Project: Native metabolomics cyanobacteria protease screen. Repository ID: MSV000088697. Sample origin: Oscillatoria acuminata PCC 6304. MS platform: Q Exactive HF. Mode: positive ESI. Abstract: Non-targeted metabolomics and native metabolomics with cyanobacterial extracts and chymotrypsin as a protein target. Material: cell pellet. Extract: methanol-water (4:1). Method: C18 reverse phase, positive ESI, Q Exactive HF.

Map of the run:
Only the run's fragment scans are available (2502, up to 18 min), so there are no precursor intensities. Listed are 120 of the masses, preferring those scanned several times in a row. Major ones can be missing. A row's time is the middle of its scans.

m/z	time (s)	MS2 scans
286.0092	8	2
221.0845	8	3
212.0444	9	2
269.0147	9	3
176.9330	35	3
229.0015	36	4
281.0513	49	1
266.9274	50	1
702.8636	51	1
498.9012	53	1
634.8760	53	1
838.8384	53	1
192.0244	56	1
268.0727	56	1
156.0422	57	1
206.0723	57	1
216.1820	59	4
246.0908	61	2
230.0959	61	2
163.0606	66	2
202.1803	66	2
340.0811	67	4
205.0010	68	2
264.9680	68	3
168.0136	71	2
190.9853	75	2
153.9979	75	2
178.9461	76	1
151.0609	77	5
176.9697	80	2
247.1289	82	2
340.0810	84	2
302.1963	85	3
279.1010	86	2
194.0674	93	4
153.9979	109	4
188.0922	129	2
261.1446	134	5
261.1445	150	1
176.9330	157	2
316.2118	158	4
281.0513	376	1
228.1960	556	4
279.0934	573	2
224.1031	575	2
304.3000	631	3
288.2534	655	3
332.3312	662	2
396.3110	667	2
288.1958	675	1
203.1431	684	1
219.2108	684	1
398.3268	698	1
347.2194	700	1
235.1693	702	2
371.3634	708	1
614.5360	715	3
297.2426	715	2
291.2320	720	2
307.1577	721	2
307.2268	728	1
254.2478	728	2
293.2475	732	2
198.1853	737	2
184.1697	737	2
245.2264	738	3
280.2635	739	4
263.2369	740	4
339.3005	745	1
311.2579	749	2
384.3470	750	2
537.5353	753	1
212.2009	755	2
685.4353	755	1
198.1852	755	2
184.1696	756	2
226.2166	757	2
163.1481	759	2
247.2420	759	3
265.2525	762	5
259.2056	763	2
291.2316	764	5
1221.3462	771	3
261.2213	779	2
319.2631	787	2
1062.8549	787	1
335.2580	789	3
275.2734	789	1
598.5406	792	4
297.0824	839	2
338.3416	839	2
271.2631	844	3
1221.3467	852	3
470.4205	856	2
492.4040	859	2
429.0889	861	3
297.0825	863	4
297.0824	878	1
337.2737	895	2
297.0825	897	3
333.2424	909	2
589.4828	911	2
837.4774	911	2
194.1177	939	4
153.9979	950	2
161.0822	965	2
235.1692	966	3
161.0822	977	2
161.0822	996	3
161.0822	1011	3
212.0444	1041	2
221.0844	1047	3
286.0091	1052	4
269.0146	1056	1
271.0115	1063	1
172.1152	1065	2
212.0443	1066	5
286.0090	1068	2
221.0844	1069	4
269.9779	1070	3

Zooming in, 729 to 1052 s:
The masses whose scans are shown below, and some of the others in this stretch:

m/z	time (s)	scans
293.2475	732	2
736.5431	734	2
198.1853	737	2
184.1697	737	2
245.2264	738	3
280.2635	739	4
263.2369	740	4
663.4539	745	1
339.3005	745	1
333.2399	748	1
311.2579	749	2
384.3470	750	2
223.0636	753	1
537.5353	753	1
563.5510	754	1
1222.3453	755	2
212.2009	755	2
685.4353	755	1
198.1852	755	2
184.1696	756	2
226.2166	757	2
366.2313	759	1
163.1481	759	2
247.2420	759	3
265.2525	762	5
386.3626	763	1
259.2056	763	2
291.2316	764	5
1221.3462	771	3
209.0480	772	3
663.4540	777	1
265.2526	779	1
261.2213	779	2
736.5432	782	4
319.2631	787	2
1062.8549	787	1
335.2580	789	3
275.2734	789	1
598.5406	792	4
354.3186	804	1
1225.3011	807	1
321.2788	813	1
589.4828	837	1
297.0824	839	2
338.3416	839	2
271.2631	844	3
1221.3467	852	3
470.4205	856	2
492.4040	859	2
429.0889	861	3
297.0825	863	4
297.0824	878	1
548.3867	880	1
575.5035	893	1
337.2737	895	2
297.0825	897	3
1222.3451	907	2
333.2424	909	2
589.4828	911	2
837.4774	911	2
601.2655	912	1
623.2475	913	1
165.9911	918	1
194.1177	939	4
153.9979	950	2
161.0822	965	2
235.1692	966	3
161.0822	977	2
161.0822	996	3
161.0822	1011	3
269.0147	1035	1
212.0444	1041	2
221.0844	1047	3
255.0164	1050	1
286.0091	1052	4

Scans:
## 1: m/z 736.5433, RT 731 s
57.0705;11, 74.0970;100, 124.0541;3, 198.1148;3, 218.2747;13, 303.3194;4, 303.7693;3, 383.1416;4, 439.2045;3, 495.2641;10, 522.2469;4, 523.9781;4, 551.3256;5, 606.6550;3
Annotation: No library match. No formula scored well. Low-mass fragments fit 74.0970 C4H12N+, 57.0705 C4H9+.

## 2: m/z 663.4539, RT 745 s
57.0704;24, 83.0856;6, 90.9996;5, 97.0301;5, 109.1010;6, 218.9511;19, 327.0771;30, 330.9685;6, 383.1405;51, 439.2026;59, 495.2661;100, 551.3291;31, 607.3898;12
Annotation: [M+H]+ of C42H63O4P; probably Tris(2,4-di-tert-butylphenyl)phosphate, CC(C)(C)c1ccc(OP(=O)(Oc2ccc(C(C)(C)C)cc2C(C)(C)C)Oc2ccc(C(C)(C)C)cc2C(C)(C)C)c(C(C)(C)C)c1 or a near isomer.
Candidates for C42H63O4P [M+H]+, with the chance of each: Tris(2,4-di-tert-butylphenyl)phosphate, CC(C)(C)c1ccc(OP(=O)(Oc2ccc(C(C)(C)C)cc2C(C)(C)C)Oc2ccc(C(C)(C)C)cc2C(C)(C)C)c(C(C)(C)C)c1 (30%); tris(3,5-ditert-butylphenyl) phosphate, CC(C)(C)c1cc(OP(=O)(Oc2cc(C(C)(C)C)cc(C(C)(C)C)c2)Oc2cc(C(C)(C)C)cc(C(C)(C)C)c2)cc(C(C)(C)C)c1 (5%); tris[2-(2,4,4-trimethylpentan-2-yl)phenyl] phosphate, CC(C)(C)CC(C)(C)c1ccccc1OP(=O)(Oc1ccccc1C(C)(C)CC(C)(C)C)Oc1ccccc1C(C)(C)CC(C)(C)C (5%); other (60%)
Fragment ions: 57.0704 = C4H9+; 83.0856 = C6H11+; 109.1010 = C8H13+; 383.1405 = C22H24O4P+; 495.2661 = C30H40O4P+; 551.3291 = C34H48O4P+

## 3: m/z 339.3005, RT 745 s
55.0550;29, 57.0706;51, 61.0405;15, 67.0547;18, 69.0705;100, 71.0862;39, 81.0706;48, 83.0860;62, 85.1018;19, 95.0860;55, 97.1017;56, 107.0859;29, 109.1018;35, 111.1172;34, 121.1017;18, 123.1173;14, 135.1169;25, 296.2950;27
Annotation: Tentative composition C20H39N2O2+.
Fragment ions: 55.0550 = C4H7+; 57.0706 = C4H9+; 67.0547 = C5H7+; 69.0705 = C5H9+; 71.0862 = C5H11+; 81.0706 = C6H9+; 83.0860 = C6H11+; 85.1018 = C6H13+; 95.0860 = C7H11+; 97.1017 = C7H13+; 107.0859 = C8H11+; 109.1018 = C8H13+; 111.1172 = C8H15+; 121.1017 = C9H13+; 123.1173 = C9H15+; 135.1169 = C10H15+; 296.2950 = C19H38NO+ (loss of HNCO)

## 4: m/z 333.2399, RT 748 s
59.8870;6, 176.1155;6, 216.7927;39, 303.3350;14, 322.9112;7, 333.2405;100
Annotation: Composition C19H34NaO3+; not identified further. This ion alone may not settle the call.

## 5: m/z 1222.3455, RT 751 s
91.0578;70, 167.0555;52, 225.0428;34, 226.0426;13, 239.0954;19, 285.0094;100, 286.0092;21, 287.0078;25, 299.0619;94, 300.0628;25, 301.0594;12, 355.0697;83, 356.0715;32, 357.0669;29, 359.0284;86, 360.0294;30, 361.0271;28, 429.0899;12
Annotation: Likely siloxane background ion.

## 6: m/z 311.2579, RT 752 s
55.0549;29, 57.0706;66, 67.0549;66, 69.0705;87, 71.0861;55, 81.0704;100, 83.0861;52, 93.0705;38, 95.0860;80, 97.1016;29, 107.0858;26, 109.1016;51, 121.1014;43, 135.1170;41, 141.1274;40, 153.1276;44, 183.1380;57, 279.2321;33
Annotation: Likely the lipid FA 18:2;O methyl ester (C19H34O3, [M+H]+).
Fragment ions: 55.0549 = C4H7+; 57.0706 = C4H9+; 67.0549 = C5H7+; 69.0705 = C5H9+; 71.0861 = C5H11+; 81.0704 = C6H9+; 83.0861 = C6H11+; 93.0705 = C7H9+; 95.0860 = C7H11+; 97.1016 = C7H13+; 107.0858 = C8H11+; 109.1016 = C8H13+; 121.1014 = C9H13+; 135.1170 = C10H15+; 141.1274 = C9H17O+; 153.1276 = C10H17O+; 183.1380 = C11H19O2+; 279.2321 = C18H31O2+ (loss of CH4O)

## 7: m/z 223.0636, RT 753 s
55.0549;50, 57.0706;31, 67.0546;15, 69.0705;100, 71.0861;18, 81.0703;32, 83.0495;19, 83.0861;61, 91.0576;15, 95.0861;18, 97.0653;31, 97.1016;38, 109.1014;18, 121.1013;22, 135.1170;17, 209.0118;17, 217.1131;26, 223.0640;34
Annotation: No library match. No formula scored well. Low-mass fragments fit 97.1016 C7H13+, 97.0653 C6H9O+, 95.0861 C7H11+, 83.0861 C6H11+, 83.0495 C5H7O+, 81.0703 C6H9+, 71.0861 C5H11+, 69.0705 C5H9+, 67.0546 C5H7+, 55.0549 C4H7+.

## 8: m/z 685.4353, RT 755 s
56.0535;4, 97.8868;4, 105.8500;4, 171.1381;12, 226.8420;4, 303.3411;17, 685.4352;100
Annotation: Tentative composition C42H63NaO4P+. This ion alone may not settle the call.

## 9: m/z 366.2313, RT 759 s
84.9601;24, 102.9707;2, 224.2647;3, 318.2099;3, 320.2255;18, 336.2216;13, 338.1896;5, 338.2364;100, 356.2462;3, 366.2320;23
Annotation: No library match. Candidate ion formulas, none certain: C17H36NO5S+, score 0.28. Precursor loses CO to 338.2364, CH2O to 336.2216, CH2O2 to 320.2255.

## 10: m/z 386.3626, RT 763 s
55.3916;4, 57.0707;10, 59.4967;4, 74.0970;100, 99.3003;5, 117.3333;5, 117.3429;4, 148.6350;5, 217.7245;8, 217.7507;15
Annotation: Composition C23H48NO3+; not identified further.
Candidates for C23H44O3 [M+NH4]+, with the chance of each: 14-oxotetradecyl nonanoate, CCCCCCCCC(=O)OCCCCCCCCCCCCCC=O (6%); heptadecyl 5-hydroxy-2-methylpent-2-enoate, CCCCCCCCCCCCCCCCCOC(=O)C(C)=CCCO (4%); other (90%)
Fragment ions: 57.0707 = C4H9+; 74.0970 = C4H12N+

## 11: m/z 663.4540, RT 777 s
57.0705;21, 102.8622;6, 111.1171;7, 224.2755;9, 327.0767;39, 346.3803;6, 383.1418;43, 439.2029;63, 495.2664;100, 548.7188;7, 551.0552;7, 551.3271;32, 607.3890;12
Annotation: [M+H]+ of C42H63O4P; probably Tris(2,4-di-tert-butylphenyl)phosphate, CC(C)(C)c1ccc(OP(=O)(Oc2ccc(C(C)(C)C)cc2C(C)(C)C)Oc2ccc(C(C)(C)C)cc2C(C)(C)C)c(C(C)(C)C)c1 or a near isomer.
Candidates for C42H63O4P [M+H]+, with the chance of each: Tris(2,4-di-tert-butylphenyl)phosphate, CC(C)(C)c1ccc(OP(=O)(Oc2ccc(C(C)(C)C)cc2C(C)(C)C)Oc2ccc(C(C)(C)C)cc2C(C)(C)C)c(C(C)(C)C)c1 (30%); tris(3,5-ditert-butylphenyl) phosphate, CC(C)(C)c1cc(OP(=O)(Oc2cc(C(C)(C)C)cc(C(C)(C)C)c2)Oc2cc(C(C)(C)C)cc(C(C)(C)C)c2)cc(C(C)(C)C)c1 (5%); tris[2-(2,4,4-trimethylpentan-2-yl)phenyl] phosphate, CC(C)(C)CC(C)(C)c1ccccc1OP(=O)(Oc1ccccc1C(C)(C)CC(C)(C)C)Oc1ccccc1C(C)(C)CC(C)(C)C (5%); other (60%)
Fragment ions: 57.0705 = C4H9+; 111.1171 = C8H15+; 383.1418 = C22H24O4P+; 495.2664 = C30H40O4P+

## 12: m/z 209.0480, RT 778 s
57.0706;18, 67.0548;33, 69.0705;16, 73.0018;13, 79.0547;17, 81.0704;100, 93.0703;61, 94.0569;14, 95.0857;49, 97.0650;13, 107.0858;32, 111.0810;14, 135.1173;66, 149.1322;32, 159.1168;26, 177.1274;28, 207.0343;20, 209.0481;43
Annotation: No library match. No formula scored well. Low-mass fragments fit 111.0810 C7H11O+, 97.0650 C6H9O+, 93.0703 C7H9+, 81.0704 C6H9+, 79.0547 C6H7+, 69.0705 C5H9+, 67.0548 C5H7+.

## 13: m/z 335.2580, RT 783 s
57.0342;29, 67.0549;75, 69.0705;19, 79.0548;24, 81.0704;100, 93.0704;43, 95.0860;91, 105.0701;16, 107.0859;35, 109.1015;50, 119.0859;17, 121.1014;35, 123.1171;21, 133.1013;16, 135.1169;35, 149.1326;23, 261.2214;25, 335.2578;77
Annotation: Composition C21H35O3+; not identified further.
Fragment ions: 57.0342 = C3H5O+; 67.0549 = C5H7+; 69.0705 = C5H9+; 79.0548 = C6H7+; 81.0704 = C6H9+; 93.0704 = C7H9+; 95.0860 = C7H11+; 105.0701 = C8H9+; 107.0859 = C8H11+; 109.1015 = C8H13+; 119.0859 = C9H11+; 121.1014 = C9H13+; 123.1171 = C9H15+; 133.1013 = C10H13+; 135.1169 = C10H15+; 149.1326 = C11H17+; 261.2214 = C18H29O+ (loss of C3H6O2); 335.2578 = C21H35O3+ precursor

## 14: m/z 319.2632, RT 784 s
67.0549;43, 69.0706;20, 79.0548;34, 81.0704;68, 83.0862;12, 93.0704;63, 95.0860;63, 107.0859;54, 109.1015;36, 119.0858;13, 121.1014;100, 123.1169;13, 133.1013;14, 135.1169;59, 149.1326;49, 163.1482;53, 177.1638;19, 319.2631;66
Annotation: A weak lead: FA 20:3;O methyl ester, C21H36O3, [M+H-H2O]+.
Fragment ions: 67.0549 = C5H7+; 69.0706 = C5H9+; 79.0548 = C6H7+; 81.0704 = C6H9+; 83.0862 = C6H11+; 93.0704 = C7H9+; 95.0860 = C7H11+; 107.0859 = C8H11+; 109.1015 = C8H13+; 119.0858 = C9H11+; 121.1014 = C9H13+; 123.1169 = C9H15+; 133.1013 = C10H13+; 135.1169 = C10H15+; 149.1326 = C11H17+; 163.1482 = C12H19+; 177.1638 = C13H21+; 319.2631 = C21H35O2+ precursor

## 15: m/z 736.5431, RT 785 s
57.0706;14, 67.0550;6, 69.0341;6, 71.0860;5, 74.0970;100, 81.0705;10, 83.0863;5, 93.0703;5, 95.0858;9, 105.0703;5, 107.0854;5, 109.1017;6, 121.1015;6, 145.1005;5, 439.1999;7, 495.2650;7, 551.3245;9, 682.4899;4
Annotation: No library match. No formula scored well. Low-mass fragments fit 121.1015 C9H13+, 109.1017 C8H13+, 107.0854 C8H11+, 95.0858 C7H11+, 81.0705 C6H9+, 74.0970 C4H12N+, 69.0341 C4H5O+.

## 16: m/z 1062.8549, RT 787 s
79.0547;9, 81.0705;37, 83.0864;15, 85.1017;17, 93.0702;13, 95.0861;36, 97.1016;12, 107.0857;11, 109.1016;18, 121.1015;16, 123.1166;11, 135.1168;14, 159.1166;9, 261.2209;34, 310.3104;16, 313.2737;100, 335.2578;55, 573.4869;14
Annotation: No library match. No formula scored well. Low-mass fragments fit 135.1168 C10H15+, 121.1015 C9H13+, 109.1016 C8H13+, 107.0857 C8H11+, 97.1016 C7H13+, 95.0861 C7H11+, 93.0702 C7H9+, 85.1017 C6H13+, 81.0705 C6H9+, 79.0547 C6H7+.

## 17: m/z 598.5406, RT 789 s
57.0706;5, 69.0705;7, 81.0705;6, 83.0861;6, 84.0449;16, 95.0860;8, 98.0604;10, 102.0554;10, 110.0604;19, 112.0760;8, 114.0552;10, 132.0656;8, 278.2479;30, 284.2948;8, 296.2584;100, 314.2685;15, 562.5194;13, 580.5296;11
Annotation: A weak lead: Cer 36:1;O4, C36H71NO5, [M+H]+.
Fragment ions: 57.0706 = C4H9+; 69.0705 = C5H9+; 81.0705 = C6H9+; 83.0861 = C6H11+; 84.0449 = C4H6NO+; 95.0860 = C7H11+; 98.0604 = C5H8NO+; 102.0554 = C4H8NO2+; 110.0604 = C6H8NO+; 112.0760 = C6H10NO+; 114.0552 = C5H8NO2+; 132.0656 = C5H10NO3+; 278.2479 = C18H32NO+; 284.2948 = C18H38NO+; 296.2584 = C18H34NO2+; 562.5194 = C36H68NO3+ (loss of 2 H2O)

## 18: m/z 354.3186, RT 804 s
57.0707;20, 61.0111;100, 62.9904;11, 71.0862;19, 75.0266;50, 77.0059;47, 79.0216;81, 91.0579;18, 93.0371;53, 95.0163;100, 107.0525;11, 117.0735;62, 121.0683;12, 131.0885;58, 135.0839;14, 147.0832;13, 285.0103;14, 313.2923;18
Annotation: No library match. No formula scored well. Low-mass fragments fit 71.0862 C5H11+.

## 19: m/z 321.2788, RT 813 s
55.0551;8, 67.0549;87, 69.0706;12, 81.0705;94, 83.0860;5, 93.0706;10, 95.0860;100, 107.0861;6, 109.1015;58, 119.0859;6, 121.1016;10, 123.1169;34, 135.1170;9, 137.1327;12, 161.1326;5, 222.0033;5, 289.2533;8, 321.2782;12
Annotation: A weak lead: FA 20:2;O methyl ester, C21H38O3, [M+H-H2O]+.
Fragment ions: 55.0551 = C4H7+; 67.0549 = C5H7+; 69.0706 = C5H9+; 81.0705 = C6H9+; 83.0860 = C6H11+; 93.0706 = C7H9+; 95.0860 = C7H11+; 107.0861 = C8H11+; 109.1015 = C8H13+; 119.0859 = C9H11+; 121.1016 = C9H13+; 123.1169 = C9H15+; 135.1170 = C10H15+; 137.1327 = C10H17+; 161.1326 = C12H17+; 289.2533 = C20H33O+ (loss of CH4O); 321.2782 = C21H37O2+ precursor

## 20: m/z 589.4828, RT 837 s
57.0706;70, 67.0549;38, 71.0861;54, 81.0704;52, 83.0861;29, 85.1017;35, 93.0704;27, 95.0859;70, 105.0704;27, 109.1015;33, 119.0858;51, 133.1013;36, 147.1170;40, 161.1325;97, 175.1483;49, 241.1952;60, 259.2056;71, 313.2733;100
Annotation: Composition C37H65O5+; not identified further. Likely class: Glycerolipids.
Fragment ions: 57.0706 = C4H9+; 67.0549 = C5H7+; 71.0861 = C5H11+; 81.0704 = C6H9+; 83.0861 = C6H11+; 85.1017 = C6H13+; 93.0704 = C7H9+; 95.0859 = C7H11+; 105.0704 = C8H9+; 109.1015 = C8H13+; 119.0858 = C9H11+; 133.1013 = C10H13+; 147.1170 = C11H15+; 161.1325 = C12H17+; 175.1483 = C13H19+; 241.1952 = C18H25+; 259.2056 = C18H27O+

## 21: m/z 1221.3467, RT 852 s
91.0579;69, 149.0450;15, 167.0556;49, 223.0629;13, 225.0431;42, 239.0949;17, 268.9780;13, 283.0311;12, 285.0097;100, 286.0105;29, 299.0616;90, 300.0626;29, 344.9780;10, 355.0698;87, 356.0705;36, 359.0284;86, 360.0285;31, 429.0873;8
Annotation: Likely siloxane background ion.

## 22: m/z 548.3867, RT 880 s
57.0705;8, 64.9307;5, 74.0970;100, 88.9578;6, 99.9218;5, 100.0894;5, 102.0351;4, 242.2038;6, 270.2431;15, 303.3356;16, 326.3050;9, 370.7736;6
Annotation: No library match. No formula scored well. Low-mass fragments fit 74.0970 C4H12N+, 57.0705 C4H9+.

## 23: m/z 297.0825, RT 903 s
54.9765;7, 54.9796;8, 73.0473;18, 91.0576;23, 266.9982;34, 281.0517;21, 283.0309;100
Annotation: Probably not a sample metabolite as such: iron adduct ion, FeC10H25O4S+.

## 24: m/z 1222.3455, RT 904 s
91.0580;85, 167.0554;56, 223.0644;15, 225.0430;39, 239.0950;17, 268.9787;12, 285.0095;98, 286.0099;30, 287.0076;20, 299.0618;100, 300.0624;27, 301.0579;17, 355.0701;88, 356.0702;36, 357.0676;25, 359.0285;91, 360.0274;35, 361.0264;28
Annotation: Likely siloxane background ion.

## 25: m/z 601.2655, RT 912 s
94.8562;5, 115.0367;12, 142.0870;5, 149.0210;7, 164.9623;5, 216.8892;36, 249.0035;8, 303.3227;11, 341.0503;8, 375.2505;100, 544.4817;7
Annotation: Likely the lipid SQMG 18:3 (C27H46O11S, [M+Na]+).
Fragment ions: 115.0367 = C3H8NaO3+; 149.0210 = C6H6NaO3+; 375.2505 = C21H36NaO4+

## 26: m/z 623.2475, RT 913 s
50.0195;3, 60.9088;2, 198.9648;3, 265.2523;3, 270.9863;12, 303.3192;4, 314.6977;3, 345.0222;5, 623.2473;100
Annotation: Comes out with scan 25, and the two masses fit one molecule, C27H46O11S, as [M+Na]+ there and [M+2Na-H]+ here. From this scan alone: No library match. Candidate ion formulas, none certain: C27H44O14P+, score 0.11.

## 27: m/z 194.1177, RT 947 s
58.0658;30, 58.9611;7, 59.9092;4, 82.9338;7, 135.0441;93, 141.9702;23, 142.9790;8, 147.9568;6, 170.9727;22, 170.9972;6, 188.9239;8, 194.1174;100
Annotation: Tentatively (4-carboxyphenyl)methyl-trimethylazanium, C[N+](C)(C)Cc1ccc(C(=O)O)cc1 (C11H16NO2, [M]+). A better scan would help confirm this.
Candidates for C11H16NO2 [M]+, with the chance of each: (4-carboxyphenyl)methyl-trimethylazanium, C[N+](C)(C)Cc1ccc(C(=O)O)cc1 (53%); (3-carboxyphenyl)methyl-trimethylazanium, C[N+](C)(C)Cc1cccc(C(=O)O)c1 (6%); other (41%)
Fragment ions: 58.0658 = C3H8N+; 135.0441 = C8H7O2+ (loss of C3H9N); 194.1174 = C11H16NO2+ precursor

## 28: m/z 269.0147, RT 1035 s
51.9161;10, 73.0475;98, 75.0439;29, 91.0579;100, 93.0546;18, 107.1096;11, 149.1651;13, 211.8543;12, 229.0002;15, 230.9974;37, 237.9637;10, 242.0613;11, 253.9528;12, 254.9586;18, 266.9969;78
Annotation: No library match. No formula scored well.

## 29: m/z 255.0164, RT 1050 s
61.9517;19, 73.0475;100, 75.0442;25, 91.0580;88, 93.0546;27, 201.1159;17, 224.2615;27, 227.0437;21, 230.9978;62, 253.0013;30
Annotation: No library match. No formula scored well. Low-mass fragments fit 93.0546 C3H9O3+, 75.0442 C3H7O2+.

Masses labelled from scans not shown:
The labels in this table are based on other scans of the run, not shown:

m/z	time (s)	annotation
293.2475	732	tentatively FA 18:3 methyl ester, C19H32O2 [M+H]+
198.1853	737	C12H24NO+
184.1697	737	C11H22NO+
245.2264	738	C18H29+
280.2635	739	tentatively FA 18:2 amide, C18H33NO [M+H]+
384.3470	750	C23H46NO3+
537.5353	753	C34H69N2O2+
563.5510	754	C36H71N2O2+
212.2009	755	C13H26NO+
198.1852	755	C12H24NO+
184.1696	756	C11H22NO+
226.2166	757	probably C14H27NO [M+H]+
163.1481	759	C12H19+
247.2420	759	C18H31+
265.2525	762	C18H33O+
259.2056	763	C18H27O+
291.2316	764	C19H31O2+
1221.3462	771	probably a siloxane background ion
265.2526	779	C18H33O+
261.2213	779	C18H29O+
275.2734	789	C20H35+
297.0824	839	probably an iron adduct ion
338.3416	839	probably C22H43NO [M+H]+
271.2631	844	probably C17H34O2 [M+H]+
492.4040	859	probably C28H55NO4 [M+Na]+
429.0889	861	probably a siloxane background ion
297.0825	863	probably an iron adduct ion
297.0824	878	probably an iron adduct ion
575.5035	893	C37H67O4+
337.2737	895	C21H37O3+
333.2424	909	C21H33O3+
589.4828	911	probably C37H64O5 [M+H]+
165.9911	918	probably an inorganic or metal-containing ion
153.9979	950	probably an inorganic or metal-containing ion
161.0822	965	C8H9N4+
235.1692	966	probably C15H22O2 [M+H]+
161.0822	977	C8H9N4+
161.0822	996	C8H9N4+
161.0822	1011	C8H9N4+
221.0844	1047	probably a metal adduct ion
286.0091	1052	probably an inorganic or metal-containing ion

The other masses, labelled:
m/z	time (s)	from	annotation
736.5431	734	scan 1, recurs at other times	unknown (perhaps background, or a peak's tail)
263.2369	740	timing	probably [M+H-NH3]+ of the molecule that gives 280.2635 (tentatively FA 18:2 amide)
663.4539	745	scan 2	likely Tris(2,4-di-tert-butylphenyl)phosphate or an isomer, C42H63O4P [M+H]+, usually a lab contaminant
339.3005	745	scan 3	tentatively C20H39N2O2+
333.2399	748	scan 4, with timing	probably [M+Na]+ of the molecule that gives 311.2579 (likely FA 18:2;O methyl ester)
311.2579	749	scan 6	likely FA 18:2;O methyl ester, C19H34O3 [M+H]+
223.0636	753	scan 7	unknown
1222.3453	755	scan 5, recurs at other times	probably a siloxane background ion (perhaps background, or a peak's tail)
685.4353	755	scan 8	tentatively C42H63NaO4P+
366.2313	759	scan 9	unknown
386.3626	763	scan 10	C23H48NO3+
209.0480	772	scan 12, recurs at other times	unknown (perhaps background, or a peak's tail)
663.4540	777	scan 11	likely Tris(2,4-di-tert-butylphenyl)phosphate or an isomer, C42H63O4P [M+H]+, usually a lab contaminant
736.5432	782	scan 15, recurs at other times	unknown (perhaps background, or a peak's tail)
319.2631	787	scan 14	tentatively FA 20:3;O methyl ester, C21H36O3 [M+H-H2O]+
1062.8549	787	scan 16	unknown
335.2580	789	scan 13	C21H35O3+
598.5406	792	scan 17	tentatively Cer 36:1;O4, C36H71NO5 [M+H]+
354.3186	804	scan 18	unknown
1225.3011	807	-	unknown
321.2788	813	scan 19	tentatively FA 20:2;O methyl ester, C21H38O3 [M+H-H2O]+
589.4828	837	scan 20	C37H65O5+
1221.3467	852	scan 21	probably a siloxane background ion
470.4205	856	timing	probably [M+H]+ of the molecule that gives 492.4040 (C28H55NO4)
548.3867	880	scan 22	unknown
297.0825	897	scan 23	probably an iron adduct ion
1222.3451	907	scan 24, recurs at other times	probably a siloxane background ion (perhaps background, or a peak's tail)
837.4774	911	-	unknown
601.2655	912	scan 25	likely SQMG 18:3, C27H46O11S [M+Na]+
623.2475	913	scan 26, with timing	probably [M+2Na-H]+ of the molecule that gives 601.2655 (likely SQMG 18:3)
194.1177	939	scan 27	tentatively (4-carboxyphenyl)methyl-trimethylazanium, C11H16NO2 [M]+, usually a lab contaminant
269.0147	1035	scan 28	unknown
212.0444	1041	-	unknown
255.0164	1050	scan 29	unknown

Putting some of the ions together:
- At 739 s, 2 masses probably come from one molecule, tentatively FA 18:2 amide (C18H33NO): 280.2635 [M+H]+ and 263.2369 [M+H-NH3]+.
- At 749 s, 2 masses probably come from one molecule, likely FA 18:2;O methyl ester (C19H34O3): 311.2579 [M+H]+ and 333.2399 [M+Na]+.
- At 859 s, 2 masses probably come from one molecule, C28H55NO4: 492.4040 [M+Na]+ and 470.4205 [M+H]+.
- At 912 s, 2 masses probably come from one molecule, likely SQMG 18:3 (C27H46O11S): 601.2655 [M+Na]+ and 623.2475 [M+2Na-H]+.